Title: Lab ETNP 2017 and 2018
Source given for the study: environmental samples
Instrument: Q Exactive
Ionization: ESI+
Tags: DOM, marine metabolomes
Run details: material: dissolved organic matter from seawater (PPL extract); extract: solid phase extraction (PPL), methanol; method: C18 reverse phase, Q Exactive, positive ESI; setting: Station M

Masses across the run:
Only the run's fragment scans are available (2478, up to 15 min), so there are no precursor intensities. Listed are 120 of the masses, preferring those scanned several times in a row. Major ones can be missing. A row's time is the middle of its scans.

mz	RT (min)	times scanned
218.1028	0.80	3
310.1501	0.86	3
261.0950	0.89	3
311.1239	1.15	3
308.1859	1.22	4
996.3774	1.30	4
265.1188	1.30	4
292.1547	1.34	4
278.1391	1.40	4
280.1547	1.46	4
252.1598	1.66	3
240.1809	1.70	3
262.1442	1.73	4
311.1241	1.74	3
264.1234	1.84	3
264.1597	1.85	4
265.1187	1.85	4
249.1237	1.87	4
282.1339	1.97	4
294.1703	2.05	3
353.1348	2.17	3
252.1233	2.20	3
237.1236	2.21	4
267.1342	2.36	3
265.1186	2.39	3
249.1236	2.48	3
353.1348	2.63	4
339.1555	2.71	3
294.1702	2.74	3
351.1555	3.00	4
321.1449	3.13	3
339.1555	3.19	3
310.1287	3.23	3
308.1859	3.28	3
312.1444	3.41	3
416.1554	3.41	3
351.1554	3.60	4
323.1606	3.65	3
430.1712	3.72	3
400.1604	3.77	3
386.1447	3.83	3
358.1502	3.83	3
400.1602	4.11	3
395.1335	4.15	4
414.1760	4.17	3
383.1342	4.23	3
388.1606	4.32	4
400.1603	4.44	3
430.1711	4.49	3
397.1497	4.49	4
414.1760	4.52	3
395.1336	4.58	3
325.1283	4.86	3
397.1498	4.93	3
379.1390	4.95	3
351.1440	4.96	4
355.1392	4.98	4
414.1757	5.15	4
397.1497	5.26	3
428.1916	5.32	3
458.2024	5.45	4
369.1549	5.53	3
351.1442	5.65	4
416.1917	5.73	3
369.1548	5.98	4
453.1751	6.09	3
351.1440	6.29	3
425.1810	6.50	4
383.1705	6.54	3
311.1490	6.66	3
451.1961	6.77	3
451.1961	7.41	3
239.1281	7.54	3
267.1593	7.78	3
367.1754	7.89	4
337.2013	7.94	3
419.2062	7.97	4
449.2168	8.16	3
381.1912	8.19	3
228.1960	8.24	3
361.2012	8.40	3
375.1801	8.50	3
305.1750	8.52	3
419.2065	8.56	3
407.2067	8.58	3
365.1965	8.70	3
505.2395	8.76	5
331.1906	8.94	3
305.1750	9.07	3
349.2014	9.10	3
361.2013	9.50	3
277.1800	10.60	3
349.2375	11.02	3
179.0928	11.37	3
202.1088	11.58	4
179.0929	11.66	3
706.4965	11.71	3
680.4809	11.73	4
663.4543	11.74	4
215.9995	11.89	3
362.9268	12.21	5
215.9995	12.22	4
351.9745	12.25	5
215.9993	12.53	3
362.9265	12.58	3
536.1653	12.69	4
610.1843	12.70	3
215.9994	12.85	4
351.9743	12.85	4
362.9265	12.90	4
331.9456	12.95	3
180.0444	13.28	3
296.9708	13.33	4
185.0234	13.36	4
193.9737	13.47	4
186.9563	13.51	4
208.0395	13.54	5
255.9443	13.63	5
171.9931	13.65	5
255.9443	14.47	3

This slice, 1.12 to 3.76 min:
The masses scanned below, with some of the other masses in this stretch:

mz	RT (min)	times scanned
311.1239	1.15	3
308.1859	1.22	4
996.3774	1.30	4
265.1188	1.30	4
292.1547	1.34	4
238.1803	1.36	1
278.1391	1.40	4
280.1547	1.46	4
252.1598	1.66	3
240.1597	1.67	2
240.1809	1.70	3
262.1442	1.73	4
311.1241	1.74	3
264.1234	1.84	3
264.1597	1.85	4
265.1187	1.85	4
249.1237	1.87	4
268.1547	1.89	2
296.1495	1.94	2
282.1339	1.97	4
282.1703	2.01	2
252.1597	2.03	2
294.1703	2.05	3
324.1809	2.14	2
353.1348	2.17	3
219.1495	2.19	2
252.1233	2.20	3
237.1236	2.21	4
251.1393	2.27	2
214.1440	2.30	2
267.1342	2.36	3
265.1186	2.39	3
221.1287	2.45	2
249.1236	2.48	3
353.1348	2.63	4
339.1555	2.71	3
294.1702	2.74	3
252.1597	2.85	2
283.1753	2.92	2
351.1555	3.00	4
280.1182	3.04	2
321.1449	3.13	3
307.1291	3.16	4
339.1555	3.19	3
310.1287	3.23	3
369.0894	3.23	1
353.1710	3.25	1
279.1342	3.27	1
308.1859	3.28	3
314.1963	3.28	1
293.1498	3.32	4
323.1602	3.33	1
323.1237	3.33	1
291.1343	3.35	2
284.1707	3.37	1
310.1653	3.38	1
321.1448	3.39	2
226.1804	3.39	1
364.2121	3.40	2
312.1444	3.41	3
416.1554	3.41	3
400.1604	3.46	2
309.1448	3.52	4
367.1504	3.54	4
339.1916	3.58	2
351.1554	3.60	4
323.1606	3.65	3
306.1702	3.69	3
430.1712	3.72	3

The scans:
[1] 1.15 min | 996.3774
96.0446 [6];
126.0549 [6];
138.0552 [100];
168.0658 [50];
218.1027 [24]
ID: Ion formula probably C39H66NO28+. Class: Organooxygen compounds.
Annotated peaks: m/z 218.1027 C9H16NO5+; m/z 168.0658 C8H10NO3+; m/z 138.0552 C7H8NO2+; m/z 126.0549 C6H8NO2+; m/z 96.0446 C5H6NO+

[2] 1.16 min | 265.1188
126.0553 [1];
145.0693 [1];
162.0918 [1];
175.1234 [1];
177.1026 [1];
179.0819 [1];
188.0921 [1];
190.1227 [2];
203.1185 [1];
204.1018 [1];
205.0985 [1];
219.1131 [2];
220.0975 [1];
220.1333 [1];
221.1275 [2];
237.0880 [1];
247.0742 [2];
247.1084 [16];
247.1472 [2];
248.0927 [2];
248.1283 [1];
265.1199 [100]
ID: Composition C13H17N2O4+; not identified further. This scan alone may not settle the call.
Annotated peaks: m/z 265.1199 C13H17N2O4+ precursor; m/z 248.0927 C13H14NO4+ loss of NH3; m/z 247.1084 C13H15N2O3+ loss of H2O; m/z 237.0880 C11H13N2O4+ loss of C2H4; m/z 220.0975 C12H14NO3+ loss of CH3NO; m/z 219.1131 C12H15N2O2+ loss of CH2O2; m/z 204.1018 C12H14NO2+ loss of CH3NO2; m/z 203.1185 C12H15N2O+ loss of CH2O3; m/z 190.1227 C12H16NO+ loss of CHNO3; m/z 188.0921 C8H14NO4+ loss of C5H3N; m/z 179.0819 C9H11N2O2+ loss of C4H6O2; m/z 177.1026 C10H13N2O+ loss of C3H4O3; m/z 175.1234 C11H15N2+ loss of C2H2O4; m/z 162.0918 C10H12NO+; m/z 126.0553 C6H8NO2+

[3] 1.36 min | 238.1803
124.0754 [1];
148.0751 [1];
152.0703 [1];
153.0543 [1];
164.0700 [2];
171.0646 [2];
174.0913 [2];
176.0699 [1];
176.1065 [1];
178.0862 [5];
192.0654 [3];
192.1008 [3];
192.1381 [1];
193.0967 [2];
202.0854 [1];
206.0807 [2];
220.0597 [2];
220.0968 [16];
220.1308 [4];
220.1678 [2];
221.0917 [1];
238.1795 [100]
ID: Ion formula probably C14H24NO2+.

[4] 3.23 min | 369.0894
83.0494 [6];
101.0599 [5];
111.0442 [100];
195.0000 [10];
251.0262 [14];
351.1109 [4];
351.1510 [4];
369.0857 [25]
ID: Formula candidates: C20H18O5P+ 0.65; C21H18ClO4+ 0.09. If right, neutral C20H17O5P, [M+H]+. Under C20H18O5P+: assigned product ions: 111.0442 C6H7O2+, 101.0599 C5H9O2+, 83.0494 C5H7O+. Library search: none.

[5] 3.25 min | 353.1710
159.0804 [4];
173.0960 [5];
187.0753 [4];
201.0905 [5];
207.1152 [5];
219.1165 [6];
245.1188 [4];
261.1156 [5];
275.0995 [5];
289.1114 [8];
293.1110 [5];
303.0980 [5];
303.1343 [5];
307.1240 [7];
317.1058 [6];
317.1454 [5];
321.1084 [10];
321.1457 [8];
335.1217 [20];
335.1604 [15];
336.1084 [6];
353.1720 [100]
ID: Ion formula probably C17H25N2O6+. This scan alone may not settle the call.

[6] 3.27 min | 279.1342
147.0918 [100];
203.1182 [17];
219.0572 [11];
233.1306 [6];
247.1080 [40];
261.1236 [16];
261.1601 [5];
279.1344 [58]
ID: [M+H]+ of C14H18N2O4; best candidate, uncertain: alpha-ribazole, Cc1cc2ncn(C3OC(CO)C(O)C3O)c2cc1C. Class: Nucleoside and nucleotide analogues.
Possible structures for C14H18N2O4 [M+H]+ (probability): alpha-ribazole, Cc1cc2ncn(C3OC(CO)C(O)C3O)c2cc1C, p=0.69; something else, p=0.31
Annotated peaks: m/z 279.1344 C14H19N2O4+ precursor; m/z 261.1236 C14H17N2O3+ loss of H2O; m/z 247.1080 C13H15N2O3+ loss of CH4O; m/z 203.1182 C12H15N2O+ loss of C2H4O3; m/z 147.0918 C9H11N2+

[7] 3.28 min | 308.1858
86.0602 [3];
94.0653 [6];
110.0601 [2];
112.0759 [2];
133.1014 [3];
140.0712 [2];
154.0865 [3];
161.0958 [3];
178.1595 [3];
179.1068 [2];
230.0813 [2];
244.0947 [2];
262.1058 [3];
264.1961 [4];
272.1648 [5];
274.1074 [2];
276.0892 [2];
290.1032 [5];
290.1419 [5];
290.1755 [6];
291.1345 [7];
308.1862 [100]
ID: Composition C17H26NO4+; not identified further.
Annotated peaks: m/z 308.1862 C17H26NO4+ precursor; m/z 290.1755 C17H24NO3+ loss of H2O; m/z 272.1648 C17H22NO2+ loss of 2 H2O; m/z 264.1961 C16H26NO2+ loss of CO2; m/z 179.1068 C11H15O2+; m/z 178.1595 C12H20N+; m/z 161.0958 C11H13O+; m/z 154.0865 C8H12NO2+; m/z 140.0712 C7H10NO2+; m/z 133.1014 C10H13+; m/z 112.0759 C6H10NO+; m/z 110.0601 C6H8NO+; m/z 94.0653 C6H8N+; m/z 86.0602 C4H8NO+

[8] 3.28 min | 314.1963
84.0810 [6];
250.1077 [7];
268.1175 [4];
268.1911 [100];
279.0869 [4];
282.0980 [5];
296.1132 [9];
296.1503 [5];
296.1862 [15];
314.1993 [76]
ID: Mass differences fit H2O to 296.1862, CH2O2 to 268.1911. Formula candidates: C16H28NO5+ 0.92. If right, neutral C16H27NO5, [M+H]+. Under C16H28NO5+: fragment formulas: 296.1862 C16H26NO4+, 268.1911 C15H26NO3+, 84.0810 C5H10N+. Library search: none.

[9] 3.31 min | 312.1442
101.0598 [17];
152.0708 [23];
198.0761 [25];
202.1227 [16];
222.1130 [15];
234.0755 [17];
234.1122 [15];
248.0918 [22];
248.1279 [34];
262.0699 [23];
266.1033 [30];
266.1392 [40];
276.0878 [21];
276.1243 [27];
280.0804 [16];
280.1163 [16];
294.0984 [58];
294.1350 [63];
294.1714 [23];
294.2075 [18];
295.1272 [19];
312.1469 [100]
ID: [M+H]+ of C15H21NO6; a weak lead is Domoic acid, CC(=CC=CC(C)C(=O)O)C1CNC(C(=O)O)C1CC(=O)O or something close to it. This scan alone may not settle the call.
Possible structures for C15H21NO6 [M+H]+ (probability): Domoic acid, CC(=CC=CC(C)C(=O)O)C1CNC(C(=O)O)C1CC(=O)O, p=0.42; something else, p=0.58
Annotated peaks: m/z 312.1469 C15H22NO6+ precursor; m/z 294.1350 C15H20NO5+ loss of H2O; m/z 276.1243 C15H18NO4+ loss of 2 H2O; m/z 266.1392 C14H20NO4+ loss of CH2O2; m/z 266.1033 C13H16NO5+ loss of C2H6O; m/z 248.1279 C14H18NO3+ loss of CH2O2 + H2O; m/z 248.0918 C13H14NO4+; m/z 234.1122 C13H16NO3+ loss of C2H6O3; m/z 234.0755 C12H12NO4+; m/z 222.1130 C12H16NO3+ loss of C3H6O3; m/z 202.1227 C13H16NO+; m/z 198.0761 C9H12NO4+; m/z 152.0708 C8H10NO2+; m/z 101.0598 C5H9O2+

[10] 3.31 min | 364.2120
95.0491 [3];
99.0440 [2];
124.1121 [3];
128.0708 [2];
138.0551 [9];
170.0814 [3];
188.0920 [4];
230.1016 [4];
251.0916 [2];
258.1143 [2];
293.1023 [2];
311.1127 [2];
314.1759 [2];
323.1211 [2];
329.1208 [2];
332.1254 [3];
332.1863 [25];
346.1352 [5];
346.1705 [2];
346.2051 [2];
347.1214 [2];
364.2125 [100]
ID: Ion C20H30NO5+, likely [M+H]+ of C20H29NO5; structure open.
Annotated peaks: m/z 364.2125 C20H30NO5+ precursor; m/z 332.1863 C19H26NO4+ loss of CH4O; m/z 314.1759 C19H24NO3+; m/z 251.0916 C13H15O5+; m/z 230.1016 C10H16NO5+; m/z 188.0920 C8H14NO4+; m/z 170.0814 C8H12NO3+; m/z 138.0551 C7H8NO2+; m/z 128.0708 C6H10NO2+; m/z 124.1121 C8H14N+; m/z 99.0440 C5H7O2+; m/z 95.0491 C6H7O+

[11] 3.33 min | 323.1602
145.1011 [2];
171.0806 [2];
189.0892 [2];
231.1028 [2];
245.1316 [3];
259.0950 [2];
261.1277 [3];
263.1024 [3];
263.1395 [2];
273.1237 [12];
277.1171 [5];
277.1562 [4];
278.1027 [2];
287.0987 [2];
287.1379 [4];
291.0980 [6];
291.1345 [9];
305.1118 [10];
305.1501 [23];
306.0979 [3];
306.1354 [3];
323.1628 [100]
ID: Mass differences fit H2O to 305.1501, CH4O to 291.1345. Formula: undetermined. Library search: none.

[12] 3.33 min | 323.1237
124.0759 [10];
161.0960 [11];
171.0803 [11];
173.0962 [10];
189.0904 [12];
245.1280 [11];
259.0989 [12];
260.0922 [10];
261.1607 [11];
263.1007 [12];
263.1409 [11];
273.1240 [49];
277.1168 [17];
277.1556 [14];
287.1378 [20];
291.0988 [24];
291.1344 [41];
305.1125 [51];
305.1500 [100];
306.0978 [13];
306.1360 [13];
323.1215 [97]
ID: Ion formula probably C15H19N2O6+.

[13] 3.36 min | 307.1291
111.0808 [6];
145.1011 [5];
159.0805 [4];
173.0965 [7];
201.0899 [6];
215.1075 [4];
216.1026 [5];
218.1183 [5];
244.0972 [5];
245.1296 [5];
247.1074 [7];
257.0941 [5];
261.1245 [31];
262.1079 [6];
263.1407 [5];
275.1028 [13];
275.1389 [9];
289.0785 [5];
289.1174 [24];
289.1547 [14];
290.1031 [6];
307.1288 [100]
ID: Ion formula probably C15H19N2O5+. Possibly formed in the source.
Annotated peaks: m/z 307.1288 C15H19N2O5+ precursor; m/z 290.1031 C15H16NO5+ loss of NH3; m/z 275.1028 C14H15N2O4+ loss of CH4O; m/z 262.1079 C14H16NO4+ loss of CH3NO; m/z 261.1245 C14H17N2O3+ loss of CH2O2; m/z 247.1074 C13H15N2O3+ loss of C2H4O2; m/z 245.1296 C14H17N2O2+ loss of CH2O3; m/z 244.0972 C14H14NO3+ loss of CH5NO2; m/z 218.1183 C13H16NO2+ loss of C2H3NO3; m/z 216.1026 C13H14NO2+ loss of C2H5NO3; m/z 215.1075 C14H15O2+ loss of CH4N2O3; m/z 173.0965 C12H13O+; m/z 159.0805 C11H11O+; m/z 111.0808 C7H11O+

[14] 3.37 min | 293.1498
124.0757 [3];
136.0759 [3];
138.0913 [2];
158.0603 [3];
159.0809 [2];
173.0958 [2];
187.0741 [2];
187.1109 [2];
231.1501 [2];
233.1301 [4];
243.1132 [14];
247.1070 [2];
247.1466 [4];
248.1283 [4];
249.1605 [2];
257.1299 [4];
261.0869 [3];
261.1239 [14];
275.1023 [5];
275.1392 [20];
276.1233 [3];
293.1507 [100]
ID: Ion formula probably C15H21N2O4+. Possibly formed in the source.
Annotated peaks: m/z 293.1507 C15H21N2O4+ precursor; m/z 276.1233 C15H18NO4+ loss of NH3; m/z 275.1392 C15H19N2O3+ loss of H2O; m/z 261.1239 C14H17N2O3+ loss of CH4O; m/z 249.1605 C14H21N2O2+ loss of CO2; m/z 248.1283 C14H18NO3+ loss of CH3NO; m/z 247.1070 C13H15N2O3+ loss of C2H6O; m/z 243.1132 C14H15N2O2+; m/z 231.1501 C14H19N2O+ loss of CH2O3; m/z 173.0958 C12H13O+; m/z 159.0809 C11H11O+; m/z 158.0603 C10H8NO+; m/z 138.0913 C8H12NO+; m/z 136.0759 C8H10NO+; m/z 124.0757 C7H10NO+

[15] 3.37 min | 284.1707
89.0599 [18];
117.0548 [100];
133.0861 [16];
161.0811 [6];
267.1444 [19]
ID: [M+NH4]+ of C11H22O7; best candidate, uncertain: COC(=O)COCCOCCOCCOCCO. Class: Carboxylic acids and derivatives.
Possible structures for C11H22O7 [M+NH4]+ (probability): COC(=O)COCCOCCOCCOCCO, p=0.69; something else, p=0.31
Annotated peaks: m/z 267.1444 C11H23O7+ loss of NH3; m/z 133.0861 C6H13O3+; m/z 117.0548 C5H9O3+; m/z 89.0599 C4H9O2+

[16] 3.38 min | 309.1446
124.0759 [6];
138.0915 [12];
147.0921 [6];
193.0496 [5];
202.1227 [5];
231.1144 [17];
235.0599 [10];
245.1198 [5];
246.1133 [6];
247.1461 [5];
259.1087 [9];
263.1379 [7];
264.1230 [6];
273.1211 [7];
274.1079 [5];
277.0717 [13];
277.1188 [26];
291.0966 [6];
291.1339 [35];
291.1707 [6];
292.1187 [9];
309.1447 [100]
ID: Composition C15H21N2O5+; not identified further.
Annotated peaks: m/z 309.1447 C15H21N2O5+ precursor; m/z 292.1187 C15H18NO5+ loss of NH3; m/z 291.1339 C15H19N2O4+ loss of H2O; m/z 277.1188 C14H17N2O4+ loss of CH4O; m/z 274.1079 C15H16NO4+ loss of H2O + NH3; m/z 264.1230 C14H18NO4+ loss of CH3NO; m/z 259.1087 C14H15N2O3+; m/z 246.1133 C14H16NO3+ loss of CH5NO2; m/z 235.0599 C12H11O5+ loss of C3H10N2; m/z 202.1227 C13H16NO+; m/z 193.0496 C10H9O4+; m/z 147.0921 C9H11N2+; m/z 138.0915 C8H12NO+; m/z 124.0759 C7H10NO+

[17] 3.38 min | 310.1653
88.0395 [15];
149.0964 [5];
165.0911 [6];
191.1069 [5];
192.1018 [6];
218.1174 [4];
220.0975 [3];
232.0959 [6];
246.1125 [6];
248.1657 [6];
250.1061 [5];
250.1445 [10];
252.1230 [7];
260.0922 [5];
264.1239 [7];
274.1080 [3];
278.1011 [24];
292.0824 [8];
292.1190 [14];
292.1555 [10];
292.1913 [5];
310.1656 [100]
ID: Composition C16H24NO5+; not identified further.
Annotated peaks: m/z 310.1656 C16H24NO5+ precursor; m/z 292.1555 C16H22NO4+ loss of H2O; m/z 264.1239 C14H18NO4+ loss of C2H6O; m/z 252.1230 C13H18NO4+ loss of C3H6O; m/z 250.1445 C14H20NO3+ loss of C2H4O2; m/z 248.1657 C15H22NO2+ loss of CH2O3; m/z 246.1125 C14H16NO3+; m/z 220.0975 C12H14NO3+ loss of C4H10O2; m/z 218.1174 C13H16NO2+ loss of C3H8O3; m/z 192.1018 C11H14NO2+; m/z 191.1069 C12H15O2+; m/z 165.0911 C10H13O2+; m/z 149.0964 C10H13O+; m/z 88.0395 C3H6NO2+

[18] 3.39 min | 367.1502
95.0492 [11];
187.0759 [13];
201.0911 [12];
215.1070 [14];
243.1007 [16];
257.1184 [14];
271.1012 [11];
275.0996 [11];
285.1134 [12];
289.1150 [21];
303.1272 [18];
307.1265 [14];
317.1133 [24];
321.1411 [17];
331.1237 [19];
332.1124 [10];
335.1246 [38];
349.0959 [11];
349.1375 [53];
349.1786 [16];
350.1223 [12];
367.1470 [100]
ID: Mass differences fit CH4O to 335.1246, H2O + NH3 to 332.1124. Low-mass fragments fit 95.0492 C6H7O+. Formula: undetermined. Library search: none.

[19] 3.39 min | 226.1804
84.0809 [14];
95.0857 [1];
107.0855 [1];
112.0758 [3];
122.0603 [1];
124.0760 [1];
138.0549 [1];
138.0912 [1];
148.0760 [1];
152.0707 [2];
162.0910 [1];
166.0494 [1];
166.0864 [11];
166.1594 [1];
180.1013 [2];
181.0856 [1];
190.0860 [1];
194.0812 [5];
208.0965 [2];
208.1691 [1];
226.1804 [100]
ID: Ion formula probably C13H24NO2+. The call may need more than this one scan.

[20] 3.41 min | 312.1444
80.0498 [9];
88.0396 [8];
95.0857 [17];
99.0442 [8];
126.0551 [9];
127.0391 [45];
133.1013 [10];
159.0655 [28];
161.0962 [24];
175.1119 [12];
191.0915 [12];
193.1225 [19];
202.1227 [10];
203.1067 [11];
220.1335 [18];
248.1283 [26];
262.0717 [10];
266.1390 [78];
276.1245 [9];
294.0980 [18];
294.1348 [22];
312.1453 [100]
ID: Ion C15H22NO6+, likely [M+H]+ of C15H21NO6; structure open.
Annotated peaks: m/z 312.1453 C15H22NO6+ precursor; m/z 294.1348 C15H20NO5+ loss of H2O; m/z 266.1390 C14H20NO4+ loss of CH2O2; m/z 248.1283 C14H18NO3+ loss of CH2O2 + H2O; m/z 220.1335 C13H18NO2+ loss of C2H4O4; m/z 203.1067 C13H15O2+; m/z 202.1227 C13H16NO+; m/z 193.1225 C12H17O2+; m/z 191.0915 C8H15O5+; m/z 175.1119 C12H15O+; m/z 161.0962 C11H13O+; m/z 159.0655 C7H11O4+; m/z 133.1013 C10H13+; m/z 127.0391 C6H7O3+; m/z 126.0551 C6H8NO2+; m/z 99.0442 C5H7O2+; m/z 95.0857 C7H11+; m/z 88.0396 C3H6NO2+; m/z 80.0498 C5H6N+

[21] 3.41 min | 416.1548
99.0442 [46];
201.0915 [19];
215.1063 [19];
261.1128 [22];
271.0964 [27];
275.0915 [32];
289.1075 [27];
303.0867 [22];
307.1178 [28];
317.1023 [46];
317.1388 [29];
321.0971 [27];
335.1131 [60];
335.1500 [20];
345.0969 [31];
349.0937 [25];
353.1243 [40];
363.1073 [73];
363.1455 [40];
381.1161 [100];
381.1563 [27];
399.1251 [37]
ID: Ion C18H26NO10+, likely [M+NH4]+ of C18H22O10; structure open.
Annotated peaks: m/z 363.1073 C18H19O8+ loss of 2 H2O + NH3; m/z 353.1243 C17H21O8+ loss of CH5NO2; m/z 345.0969 C18H17O7+; m/z 335.1131 C17H19O7+; m/z 321.0971 C16H17O7+; m/z 317.1023 C17H17O6+; m/z 307.1178 C16H19O6+; m/z 303.0867 C16H15O6+; m/z 289.1075 C16H17O5+; m/z 275.0915 C15H15O5+; m/z 271.0964 C16H15O4+; m/z 261.1128 C15H17O4+; m/z 215.1063 C14H15O2+; m/z 201.0915 C13H13O2+; m/z 99.0442 C5H7O2+

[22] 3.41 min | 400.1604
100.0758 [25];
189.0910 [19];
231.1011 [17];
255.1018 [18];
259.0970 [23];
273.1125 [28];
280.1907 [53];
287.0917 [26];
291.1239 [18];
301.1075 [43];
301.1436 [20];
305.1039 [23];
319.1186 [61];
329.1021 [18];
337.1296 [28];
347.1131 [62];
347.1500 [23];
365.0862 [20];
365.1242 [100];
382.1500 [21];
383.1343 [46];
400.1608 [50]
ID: Composition C18H26NO9+; not identified further.
Annotated peaks: m/z 400.1608 C18H26NO9+ precursor; m/z 383.1343 C18H23O9+ loss of NH3; m/z 382.1500 C18H24NO8+ loss of H2O; m/z 365.1242 C18H21O8+ loss of H2O + NH3; m/z 347.1131 C18H19O7+ loss of 2 H2O + NH3; m/z 337.1296 C17H21O7+ loss of CH5NO2; m/z 329.1021 C18H17O6+; m/z 319.1186 C17H19O6+; m/z 301.1075 C17H17O5+; m/z 291.1239 C16H19O5+; m/z 287.0917 C16H15O5+; m/z 273.1125 C16H17O4+; m/z 259.0970 C15H15O4+; m/z 255.1018 C16H15O3+; m/z 231.1011 C14H15O3+; m/z 189.0910 C12H13O2+

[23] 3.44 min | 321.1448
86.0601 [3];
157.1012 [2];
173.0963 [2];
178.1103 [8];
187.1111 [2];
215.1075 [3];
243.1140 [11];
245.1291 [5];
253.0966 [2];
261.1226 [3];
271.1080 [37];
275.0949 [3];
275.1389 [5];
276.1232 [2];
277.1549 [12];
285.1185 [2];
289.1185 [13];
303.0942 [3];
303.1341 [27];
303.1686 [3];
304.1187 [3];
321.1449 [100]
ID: Composition C16H21N2O5+; not identified further.
Annotated peaks: m/z 321.1449 C16H21N2O5+ precursor; m/z 304.1187 C16H18NO5+ loss of NH3; m/z 303.1341 C16H19N2O4+ loss of H2O; m/z 289.1185 C15H17N2O4+ loss of CH4O; m/z 277.1549 C15H21N2O3+ loss of CO2; m/z 276.1232 C15H18NO4+ loss of CH3NO; m/z 275.1389 C15H19N2O3+ loss of CH2O2; m/z 271.1080 C15H15N2O3+; m/z 253.0966 C15H13N2O2+; m/z 245.1291 C14H17N2O2+ loss of C2H4O3; m/z 243.1140 C14H15N2O2+ loss of C2H6O3; m/z 215.1075 C14H15O2+; m/z 187.1111 C13H15O+; m/z 178.1103 C10H14N2O+•; m/z 173.0963 C12H13O+; m/z 157.1012 C12H13+; m/z 86.0601 C4H8NO+

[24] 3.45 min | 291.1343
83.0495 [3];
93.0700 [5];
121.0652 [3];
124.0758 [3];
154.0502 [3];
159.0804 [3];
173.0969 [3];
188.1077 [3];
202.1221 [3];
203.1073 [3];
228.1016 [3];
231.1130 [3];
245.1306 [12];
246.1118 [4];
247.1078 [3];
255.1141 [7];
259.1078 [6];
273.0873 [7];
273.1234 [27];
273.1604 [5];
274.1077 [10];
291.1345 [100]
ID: Composition C15H19N2O4+; not identified further.
Annotated peaks: m/z 291.1345 C15H19N2O4+ precursor; m/z 274.1077 C15H16NO4+ loss of NH3; m/z 273.1234 C15H17N2O3+ loss of H2O; m/z 259.1078 C14H15N2O3+ loss of CH4O; m/z 247.1078 C13H15N2O3+ loss of C2H4O; m/z 246.1118 C14H16NO3+ loss of CH3NO; m/z 231.1130 C13H15N2O2+ loss of C2H4O2; m/z 228.1016 C14H14NO2+ loss of CH5NO2; m/z 203.1073 C13H15O2+ loss of C2H4N2O2; m/z 202.1221 C13H16NO+ loss of C2H3NO3; m/z 188.1077 C12H14NO+; m/z 173.0969 C12H13O+; m/z 159.0804 C11H11O+; m/z 154.0502 C7H8NO3+; m/z 124.0758 C7H10NO+; m/z 121.0652 C8H9O+; m/z 93.0700 C7H9+; m/z 83.0495 C5H7O+

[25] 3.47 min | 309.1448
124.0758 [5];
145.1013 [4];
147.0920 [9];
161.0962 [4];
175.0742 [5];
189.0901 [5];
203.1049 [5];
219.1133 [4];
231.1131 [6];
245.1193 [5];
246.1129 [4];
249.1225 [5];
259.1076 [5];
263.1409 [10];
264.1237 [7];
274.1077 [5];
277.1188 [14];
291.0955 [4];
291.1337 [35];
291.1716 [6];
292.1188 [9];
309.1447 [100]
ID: Ion C15H21N2O5+, likely [M+H]+ of C15H20N2O5; structure open.
Annotated peaks: m/z 309.1447 C15H21N2O5+ precursor; m/z 292.1188 C15H18NO5+ loss of NH3; m/z 291.1337 C15H19N2O4+ loss of H2O; m/z 277.1188 C14H17N2O4+ loss of CH4O; m/z 274.1077 C15H16NO4+ loss of H2O + NH3; m/z 264.1237 C14H18NO4+ loss of CH3NO; m/z 259.1076 C14H15N2O3+; m/z 246.1129 C14H16NO3+ loss of CH5NO2; m/z 231.1131 C13H15N2O2+ loss of C2H6O3; m/z 219.1133 C12H15N2O2+ loss of C3H6O3; m/z 161.0962 C11H13O+; m/z 147.0920 C9H11N2+; m/z 124.0758 C7H10NO+

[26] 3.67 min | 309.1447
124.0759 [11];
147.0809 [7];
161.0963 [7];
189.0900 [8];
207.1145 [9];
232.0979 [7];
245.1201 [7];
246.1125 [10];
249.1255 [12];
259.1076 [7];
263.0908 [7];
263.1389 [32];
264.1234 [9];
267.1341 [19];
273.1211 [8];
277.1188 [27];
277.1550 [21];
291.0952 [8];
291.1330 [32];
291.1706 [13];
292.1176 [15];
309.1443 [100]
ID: Composition C15H21N2O5+; not identified further.
Annotated peaks: m/z 309.1443 C15H21N2O5+ precursor; m/z 292.1176 C15H18NO5+ loss of NH3; m/z 277.1188 C14H17N2O4+ loss of CH4O; m/z 267.1341 C13H19N2O4+ loss of C2H2O; m/z 264.1234 C14H18NO4+ loss of CH3NO; m/z 263.1389 C14H19N2O3+ loss of CH2O2; m/z 263.0908 C14H15O5+ loss of CH6N2; m/z 259.1076 C14H15N2O3+; m/z 246.1125 C14H16NO3+ loss of CH5NO2; m/z 232.0979 C13H14NO3+ loss of C2H7NO2; m/z 161.0963 C11H13O+; m/z 147.0809 C10H11O+; m/z 124.0759 C7H10NO+

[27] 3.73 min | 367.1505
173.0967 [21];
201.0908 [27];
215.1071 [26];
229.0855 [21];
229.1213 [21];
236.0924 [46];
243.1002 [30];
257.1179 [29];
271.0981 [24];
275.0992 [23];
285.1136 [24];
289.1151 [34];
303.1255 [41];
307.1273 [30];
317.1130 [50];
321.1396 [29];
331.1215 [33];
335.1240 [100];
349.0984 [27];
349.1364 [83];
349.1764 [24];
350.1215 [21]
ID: Mass differences fit CH4O to 335.1240. Formula: undetermined. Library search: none.

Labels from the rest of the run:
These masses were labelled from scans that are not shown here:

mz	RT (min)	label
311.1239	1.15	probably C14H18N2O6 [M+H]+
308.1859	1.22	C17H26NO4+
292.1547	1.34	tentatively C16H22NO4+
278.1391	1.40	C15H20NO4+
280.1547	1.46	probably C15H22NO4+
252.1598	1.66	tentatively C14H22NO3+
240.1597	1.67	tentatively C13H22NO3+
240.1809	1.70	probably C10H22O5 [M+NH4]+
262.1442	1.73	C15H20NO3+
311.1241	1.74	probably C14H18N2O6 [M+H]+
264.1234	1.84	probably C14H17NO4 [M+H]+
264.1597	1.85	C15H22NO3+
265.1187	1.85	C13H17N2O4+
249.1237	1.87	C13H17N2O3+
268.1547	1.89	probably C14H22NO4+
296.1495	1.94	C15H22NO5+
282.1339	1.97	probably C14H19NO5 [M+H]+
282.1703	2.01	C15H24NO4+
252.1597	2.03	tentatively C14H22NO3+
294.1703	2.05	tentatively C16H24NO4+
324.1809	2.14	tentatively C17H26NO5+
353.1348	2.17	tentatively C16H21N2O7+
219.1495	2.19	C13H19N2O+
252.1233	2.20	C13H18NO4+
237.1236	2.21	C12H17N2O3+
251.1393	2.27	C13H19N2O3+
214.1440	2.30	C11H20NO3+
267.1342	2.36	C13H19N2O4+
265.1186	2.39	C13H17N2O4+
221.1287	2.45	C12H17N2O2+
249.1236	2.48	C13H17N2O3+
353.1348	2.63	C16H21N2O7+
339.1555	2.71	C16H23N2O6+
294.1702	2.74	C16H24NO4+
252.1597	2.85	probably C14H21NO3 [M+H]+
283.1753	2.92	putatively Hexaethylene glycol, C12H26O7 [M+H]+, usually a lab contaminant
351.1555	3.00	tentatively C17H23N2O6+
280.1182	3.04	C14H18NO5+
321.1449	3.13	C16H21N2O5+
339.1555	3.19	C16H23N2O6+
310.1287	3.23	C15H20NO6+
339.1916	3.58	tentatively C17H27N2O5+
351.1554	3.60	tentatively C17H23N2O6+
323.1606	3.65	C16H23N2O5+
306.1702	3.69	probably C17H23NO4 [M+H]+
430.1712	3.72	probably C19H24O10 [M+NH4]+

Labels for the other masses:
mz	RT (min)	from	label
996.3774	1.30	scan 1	tentatively C39H66NO28+
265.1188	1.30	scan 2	probably C13H17N2O4+
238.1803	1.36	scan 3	tentatively C14H24NO2+
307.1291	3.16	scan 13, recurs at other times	tentatively C15H19N2O5+ (perhaps background, or a peak's tail)
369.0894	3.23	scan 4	unknown
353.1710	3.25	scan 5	tentatively C17H25N2O6+
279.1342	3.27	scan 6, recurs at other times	tentatively alpha-ribazole, C14H18N2O4 [M+H]+ (perhaps background, or a peak's tail)
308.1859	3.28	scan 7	C17H26NO4+
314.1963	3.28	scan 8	unknown
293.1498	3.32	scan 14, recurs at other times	tentatively C15H21N2O4+ (perhaps background, or a peak's tail)
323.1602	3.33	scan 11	unknown
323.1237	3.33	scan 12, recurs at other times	tentatively C15H19N2O6+ (perhaps background, or a peak's tail)
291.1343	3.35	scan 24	C15H19N2O4+
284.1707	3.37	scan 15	tentatively COC(=O)COCCOCCOCCOCCO, C11H22O7 [M+NH4]+, usually a lab contaminant
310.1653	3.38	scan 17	C16H24NO5+
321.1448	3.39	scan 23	C16H21N2O5+
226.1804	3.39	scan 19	tentatively C13H24NO2+
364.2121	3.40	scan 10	probably C20H29NO5 [M+H]+
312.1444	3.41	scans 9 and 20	tentatively Domoic acid or an isomer, C15H21NO6 [M+H]+
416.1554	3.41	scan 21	probably C18H22O10 [M+NH4]+
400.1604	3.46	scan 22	C18H26NO9+
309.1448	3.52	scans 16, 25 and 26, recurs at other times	probably C15H20N2O5 [M+H]+ (perhaps background, or a peak's tail)
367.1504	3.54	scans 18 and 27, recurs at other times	unknown (perhaps background, or a peak's tail)